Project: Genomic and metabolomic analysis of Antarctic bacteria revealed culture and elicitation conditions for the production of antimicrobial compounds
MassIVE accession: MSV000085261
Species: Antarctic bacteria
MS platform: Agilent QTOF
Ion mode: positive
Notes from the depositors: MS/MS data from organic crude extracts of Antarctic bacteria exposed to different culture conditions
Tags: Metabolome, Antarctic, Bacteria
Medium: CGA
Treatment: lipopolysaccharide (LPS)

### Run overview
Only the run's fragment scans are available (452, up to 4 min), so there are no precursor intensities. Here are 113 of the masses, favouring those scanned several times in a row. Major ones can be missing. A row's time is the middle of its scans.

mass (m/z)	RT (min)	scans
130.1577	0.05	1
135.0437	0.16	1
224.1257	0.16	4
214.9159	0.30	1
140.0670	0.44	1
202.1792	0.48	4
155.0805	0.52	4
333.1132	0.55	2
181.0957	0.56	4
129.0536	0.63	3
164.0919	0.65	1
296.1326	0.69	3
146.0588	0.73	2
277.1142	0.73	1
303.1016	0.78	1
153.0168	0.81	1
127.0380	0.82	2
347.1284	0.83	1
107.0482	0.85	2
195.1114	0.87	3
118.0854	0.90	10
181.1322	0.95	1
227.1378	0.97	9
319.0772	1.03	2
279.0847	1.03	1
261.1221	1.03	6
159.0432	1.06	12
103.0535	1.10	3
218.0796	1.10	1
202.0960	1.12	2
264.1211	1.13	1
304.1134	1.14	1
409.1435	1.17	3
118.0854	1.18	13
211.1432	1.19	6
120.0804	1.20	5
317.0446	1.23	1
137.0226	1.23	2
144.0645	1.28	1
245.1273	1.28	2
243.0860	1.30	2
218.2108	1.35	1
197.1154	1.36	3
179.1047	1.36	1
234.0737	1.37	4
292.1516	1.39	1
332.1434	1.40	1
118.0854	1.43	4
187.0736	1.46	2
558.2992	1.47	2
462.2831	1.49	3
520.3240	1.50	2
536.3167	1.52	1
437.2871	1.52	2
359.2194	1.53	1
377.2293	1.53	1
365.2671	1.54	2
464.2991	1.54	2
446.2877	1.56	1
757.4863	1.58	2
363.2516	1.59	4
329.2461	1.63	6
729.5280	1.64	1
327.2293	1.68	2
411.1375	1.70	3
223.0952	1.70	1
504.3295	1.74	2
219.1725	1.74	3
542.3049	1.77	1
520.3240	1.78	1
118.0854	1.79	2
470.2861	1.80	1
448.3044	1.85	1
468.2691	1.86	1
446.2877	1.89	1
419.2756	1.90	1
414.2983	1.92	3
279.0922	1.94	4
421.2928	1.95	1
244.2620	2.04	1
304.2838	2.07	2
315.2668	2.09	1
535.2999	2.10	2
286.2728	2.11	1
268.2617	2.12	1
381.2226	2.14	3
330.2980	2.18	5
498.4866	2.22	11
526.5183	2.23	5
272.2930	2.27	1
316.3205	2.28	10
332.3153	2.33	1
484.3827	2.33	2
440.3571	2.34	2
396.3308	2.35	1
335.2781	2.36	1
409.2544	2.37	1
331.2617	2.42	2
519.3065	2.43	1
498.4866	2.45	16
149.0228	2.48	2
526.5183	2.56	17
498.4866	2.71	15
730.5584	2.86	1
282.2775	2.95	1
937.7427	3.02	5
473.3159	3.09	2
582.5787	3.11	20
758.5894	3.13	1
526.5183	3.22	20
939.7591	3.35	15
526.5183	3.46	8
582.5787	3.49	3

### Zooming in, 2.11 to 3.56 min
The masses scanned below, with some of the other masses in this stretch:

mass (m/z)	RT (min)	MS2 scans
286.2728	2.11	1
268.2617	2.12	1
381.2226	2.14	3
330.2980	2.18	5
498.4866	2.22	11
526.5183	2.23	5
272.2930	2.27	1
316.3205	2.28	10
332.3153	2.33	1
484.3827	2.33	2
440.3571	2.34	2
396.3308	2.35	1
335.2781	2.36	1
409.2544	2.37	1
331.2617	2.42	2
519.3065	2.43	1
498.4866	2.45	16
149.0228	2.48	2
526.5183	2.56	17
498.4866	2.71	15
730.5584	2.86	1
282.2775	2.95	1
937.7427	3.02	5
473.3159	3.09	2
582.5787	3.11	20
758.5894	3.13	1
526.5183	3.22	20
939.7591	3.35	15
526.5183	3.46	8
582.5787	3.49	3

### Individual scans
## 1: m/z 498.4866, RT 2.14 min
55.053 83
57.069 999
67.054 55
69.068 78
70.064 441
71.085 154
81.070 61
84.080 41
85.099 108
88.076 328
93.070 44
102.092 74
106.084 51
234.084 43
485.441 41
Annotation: The ion is C31H64NO3+. Estimated probability 0.93.
Peak formulas, by exact mass: 55.053 C4H7+; 57.069 C4H9+; 67.054 C5H7+; 69.068 C5H9+; 71.085 C5H11+; 81.070 C6H9+; 93.070 C7H9+

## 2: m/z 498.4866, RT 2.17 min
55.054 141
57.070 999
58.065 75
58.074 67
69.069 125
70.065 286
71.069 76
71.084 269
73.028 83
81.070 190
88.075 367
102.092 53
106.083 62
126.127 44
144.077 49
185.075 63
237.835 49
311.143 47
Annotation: The ion is C31H64NO3+. Estimated probability 0.93.
Peak formulas, by exact mass: 55.054 C4H7+; 57.070 C4H9+; 69.069 C5H9+; 71.084 C5H11+; 73.028 C3H5O2+; 81.070 C6H9+

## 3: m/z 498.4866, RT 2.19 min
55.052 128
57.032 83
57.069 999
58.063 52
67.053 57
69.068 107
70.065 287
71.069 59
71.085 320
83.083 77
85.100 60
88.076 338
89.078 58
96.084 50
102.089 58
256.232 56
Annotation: The ion is C31H64NO3+. Estimated probability 0.93.
Peak formulas, by exact mass: 55.052 C4H7+; 57.069 C4H9+; 67.053 C5H7+; 69.068 C5H9+; 71.085 C5H11+; 85.100 C6H13+

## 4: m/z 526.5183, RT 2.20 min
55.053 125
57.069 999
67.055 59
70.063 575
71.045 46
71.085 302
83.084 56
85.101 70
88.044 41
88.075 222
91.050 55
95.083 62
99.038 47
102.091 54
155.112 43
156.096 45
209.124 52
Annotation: The ion is C33H68NO3+. Estimated probability 0.96.
Peak formulas, by exact mass: 55.053 C4H7+; 57.069 C4H9+; 67.055 C5H7+; 71.085 C5H11+; 85.101 C6H13+

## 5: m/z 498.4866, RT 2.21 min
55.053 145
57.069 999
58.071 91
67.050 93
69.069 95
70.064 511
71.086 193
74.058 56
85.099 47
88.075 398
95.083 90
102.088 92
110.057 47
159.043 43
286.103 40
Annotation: The ion is C31H64NO3+. Estimated probability 0.93.
Peak formulas, by exact mass: 55.053 C4H7+; 57.069 C4H9+; 69.069 C5H9+; 71.086 C5H11+

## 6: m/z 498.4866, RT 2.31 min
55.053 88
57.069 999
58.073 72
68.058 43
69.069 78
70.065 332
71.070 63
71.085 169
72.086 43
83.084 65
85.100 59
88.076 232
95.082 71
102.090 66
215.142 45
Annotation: The ion is C31H64NO3+. Estimated probability 0.93.
Peak formulas, by exact mass: 55.053 C4H7+; 57.069 C4H9+; 69.069 C5H9+; 71.085 C5H11+; 83.084 C6H11+; 85.100 C6H13+

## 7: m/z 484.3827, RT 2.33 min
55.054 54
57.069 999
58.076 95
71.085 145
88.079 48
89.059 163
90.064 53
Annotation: Likely formula C24H50O8 ([M+NH4]+, ion C24H54NO8+). Estimated probability 0.90. Likely class: Organooxygen compounds.
Peak formulas, by exact mass: 55.054 C4H7+; 57.069 C4H9+; 71.085 C5H11+; 89.059 C4H9O2+
Structure candidates for C24H50O8 [M+NH4]+, most likely first: 0.50 CCCCCCCCCCOCCOCCOCCOCCOCCOCCOCCO; 0.05 CC(C)CCCCCCCOCCOCCOCCOCCOCCOCCOCCO; 0.04 CCCCCCCCOCCOCCOCCOCCOCCOCCOCCOCC; 0.41 other

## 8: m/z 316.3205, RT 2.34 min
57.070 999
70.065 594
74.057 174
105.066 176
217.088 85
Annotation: The ion is C19H42NO2+. Estimated probability 0.99.
Peak formulas, by exact mass: 57.070 C4H9+

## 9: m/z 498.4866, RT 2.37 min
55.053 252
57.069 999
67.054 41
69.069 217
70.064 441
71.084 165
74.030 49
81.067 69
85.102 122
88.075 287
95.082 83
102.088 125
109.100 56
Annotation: The ion is C31H64NO3+. Estimated probability 0.93.
Peak formulas, by exact mass: 55.053 C4H7+; 57.069 C4H9+; 67.054 C5H7+; 69.069 C5H9+; 71.084 C5H11+; 85.102 C6H13+; 109.100 C8H13+

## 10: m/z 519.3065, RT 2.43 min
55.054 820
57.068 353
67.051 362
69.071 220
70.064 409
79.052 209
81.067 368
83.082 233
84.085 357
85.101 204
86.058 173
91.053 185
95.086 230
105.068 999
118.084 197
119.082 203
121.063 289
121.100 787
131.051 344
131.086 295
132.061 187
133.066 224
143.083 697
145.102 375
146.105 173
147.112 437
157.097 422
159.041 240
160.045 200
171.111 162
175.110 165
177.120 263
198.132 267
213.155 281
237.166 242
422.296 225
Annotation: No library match. Formula: undetermined. Low-mass fragments fit 131.086 C10H11+, 95.086 C7H11+, 86.058 C4H8NO+, 85.101 C6H13+, 70.064 C4H8N+, 69.071 C5H9+, 55.054 C4H7+. Often a marker: 70.064 (proline immonium); isomers are possible.

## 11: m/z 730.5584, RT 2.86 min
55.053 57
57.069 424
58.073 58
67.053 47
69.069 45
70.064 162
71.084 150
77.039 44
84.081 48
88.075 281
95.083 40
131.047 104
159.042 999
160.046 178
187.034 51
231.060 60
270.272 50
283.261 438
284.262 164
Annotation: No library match. Formula: undetermined. Low-mass fragments fit 88.075 C4H10NO+, 71.084 C5H11+, 70.064 C4H8N+, 57.069 C4H9+, 55.053 C4H7+. Often a marker: 70.064 (proline immonium); isomers are possible.

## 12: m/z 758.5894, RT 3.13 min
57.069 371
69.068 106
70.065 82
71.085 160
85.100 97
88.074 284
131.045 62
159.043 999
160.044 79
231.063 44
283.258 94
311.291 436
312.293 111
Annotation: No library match. Formula: undetermined. Low-mass fragments fit 88.074 C4H10NO+, 85.100 C6H13+, 71.085 C5H11+, 70.065 C4H8N+, 57.069 C4H9+.

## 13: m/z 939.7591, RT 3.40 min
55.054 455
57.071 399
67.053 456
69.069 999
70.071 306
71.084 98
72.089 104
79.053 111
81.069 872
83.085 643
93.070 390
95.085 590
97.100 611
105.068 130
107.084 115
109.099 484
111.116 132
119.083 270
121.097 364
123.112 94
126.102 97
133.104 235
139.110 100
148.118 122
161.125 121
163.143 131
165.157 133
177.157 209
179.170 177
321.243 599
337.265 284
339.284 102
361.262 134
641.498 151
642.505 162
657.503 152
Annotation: Likely formula C57H104O8 ([M+Na]+, ion C57H104NaO8+). Estimated probability 0.79.
Peak formulas, by exact mass: 55.054 C4H7+; 57.071 C4H9+; 69.069 C5H9+; 71.084 C5H11+; 81.069 C6H9+; 83.085 C6H11+; 93.070 C7H9+; 95.085 C7H11+; 97.100 C7H13+; 111.116 C8H15+; 321.243 C20H33O3+; 339.284 C19H40NaO3+

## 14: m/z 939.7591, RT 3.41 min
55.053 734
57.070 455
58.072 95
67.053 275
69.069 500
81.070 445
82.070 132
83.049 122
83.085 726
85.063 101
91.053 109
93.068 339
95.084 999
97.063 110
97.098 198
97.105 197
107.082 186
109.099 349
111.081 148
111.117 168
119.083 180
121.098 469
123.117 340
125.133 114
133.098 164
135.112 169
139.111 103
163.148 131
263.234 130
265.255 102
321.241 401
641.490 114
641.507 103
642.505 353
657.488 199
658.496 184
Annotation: Likely formula C57H104O8 ([M+Na]+, ion C57H104NaO8+). Estimated probability 0.79.
Peak formulas, by exact mass: 55.053 C4H7+; 57.070 C4H9+; 69.069 C5H9+; 81.070 C6H9+; 83.049 C5H7O+; 83.085 C6H11+; 85.063 C5H9O+; 111.081 C7H11O+; 111.117 C8H15+; 123.117 C9H15+; 125.133 C9H17+; 139.111 C9H15O+; 163.148 C12H19+; 641.490 C35H70NaO8+

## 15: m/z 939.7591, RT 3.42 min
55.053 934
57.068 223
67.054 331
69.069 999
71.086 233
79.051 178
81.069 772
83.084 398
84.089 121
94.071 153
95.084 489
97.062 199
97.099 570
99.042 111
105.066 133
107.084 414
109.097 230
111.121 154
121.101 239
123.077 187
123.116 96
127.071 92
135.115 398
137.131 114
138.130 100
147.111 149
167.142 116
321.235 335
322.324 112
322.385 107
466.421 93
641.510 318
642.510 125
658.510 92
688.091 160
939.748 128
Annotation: Likely formula C57H104O8 ([M+Na]+, ion C57H104NaO8+). A better scan would help confirm this. Estimated probability 0.76.
Peak formulas, by exact mass: 55.053 C4H7+; 57.068 C4H9+; 67.054 C5H7+; 69.069 C5H9+; 71.086 C5H11+; 83.084 C6H11+; 95.084 C7H11+; 97.062 C4H10NaO+; 97.099 C7H13+; 99.042 C3H8NaO2+; 121.101 C9H13+; 123.077 C6H12NaO+; 123.116 C9H15+; 127.071 C5H12NaO2+

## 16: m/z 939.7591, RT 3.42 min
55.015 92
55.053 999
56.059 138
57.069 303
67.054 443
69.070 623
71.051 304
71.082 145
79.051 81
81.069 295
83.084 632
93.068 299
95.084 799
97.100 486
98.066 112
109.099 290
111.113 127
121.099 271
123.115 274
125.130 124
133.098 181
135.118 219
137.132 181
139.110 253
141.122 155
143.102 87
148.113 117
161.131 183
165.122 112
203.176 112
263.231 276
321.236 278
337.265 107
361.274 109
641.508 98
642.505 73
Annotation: Likely formula C57H104O8 ([M+Na]+, ion C57H104NaO8+). Estimated probability 0.78.
Peak formulas, by exact mass: 55.015 CH4NaO+; 55.053 C4H7+; 57.069 C4H9+; 67.054 C5H7+; 69.070 C5H9+; 83.084 C6H11+; 97.100 C7H13+; 137.132 C10H17+; 139.110 C7H16NaO+; 263.231 C16H32NaO+; 321.236 C18H34NaO3+; 361.274 C23H37O3+

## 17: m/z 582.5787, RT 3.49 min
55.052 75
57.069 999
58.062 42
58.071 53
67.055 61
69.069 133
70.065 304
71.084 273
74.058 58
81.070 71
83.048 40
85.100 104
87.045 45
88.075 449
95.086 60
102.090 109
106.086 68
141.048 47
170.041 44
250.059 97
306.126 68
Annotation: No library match. Formula candidates: C37H76NO3+ 0.80. The first would be C37H75NO3 as [M+H]+. Assuming C37H76NO3+: assigned ions: 106.086 C4H12NO2+, 102.090 C5H12NO+, 95.086 C7H11+, 88.075 C4H10NO+, 87.045 C4H7O2+, 85.100 C6H13+, 83.048 C5H7O+, 81.070 C6H9+, 71.084 C5H11+, 70.065 C4H8N+, 69.069 C5H9+, 67.055 C5H7+, 57.069 C4H9+.

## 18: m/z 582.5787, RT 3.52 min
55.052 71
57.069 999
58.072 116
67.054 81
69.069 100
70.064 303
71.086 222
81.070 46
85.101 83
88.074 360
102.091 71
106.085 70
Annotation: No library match. Formula candidates: C37H76NO3+ 0.80. The first would be C37H75NO3 as [M+H]+. Assuming C37H76NO3+: assigned ions: 106.085 C4H12NO2+, 102.091 C5H12NO+, 88.074 C4H10NO+, 85.101 C6H13+, 81.070 C6H9+, 71.086 C5H11+, 70.064 C4H8N+, 69.069 C5H9+, 67.054 C5H7+, 57.069 C4H9+.

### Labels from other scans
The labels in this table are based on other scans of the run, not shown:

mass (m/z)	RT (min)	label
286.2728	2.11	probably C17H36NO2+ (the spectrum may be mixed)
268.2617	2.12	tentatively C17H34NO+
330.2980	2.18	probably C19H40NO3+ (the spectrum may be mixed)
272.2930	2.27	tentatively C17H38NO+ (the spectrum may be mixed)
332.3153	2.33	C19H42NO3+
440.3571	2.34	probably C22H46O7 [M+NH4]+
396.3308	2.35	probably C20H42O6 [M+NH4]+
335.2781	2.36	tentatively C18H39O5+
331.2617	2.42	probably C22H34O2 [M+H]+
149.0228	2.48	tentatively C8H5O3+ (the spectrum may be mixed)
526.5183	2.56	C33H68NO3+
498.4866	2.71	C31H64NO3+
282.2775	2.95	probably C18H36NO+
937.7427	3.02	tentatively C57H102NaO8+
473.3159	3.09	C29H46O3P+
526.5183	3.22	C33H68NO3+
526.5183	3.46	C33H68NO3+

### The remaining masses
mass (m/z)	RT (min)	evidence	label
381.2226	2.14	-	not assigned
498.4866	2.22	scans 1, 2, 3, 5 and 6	C31H64NO3+
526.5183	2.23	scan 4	C33H68NO3+
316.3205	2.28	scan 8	C19H42NO2+
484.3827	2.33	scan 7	probably C24H50O8 [M+NH4]+
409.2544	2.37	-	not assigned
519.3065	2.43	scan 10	not assigned
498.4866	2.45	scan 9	C31H64NO3+
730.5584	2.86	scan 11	not assigned
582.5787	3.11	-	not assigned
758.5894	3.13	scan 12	not assigned
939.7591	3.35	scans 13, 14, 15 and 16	probably C57H104O8 [M+Na]+
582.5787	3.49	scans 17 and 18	not assigned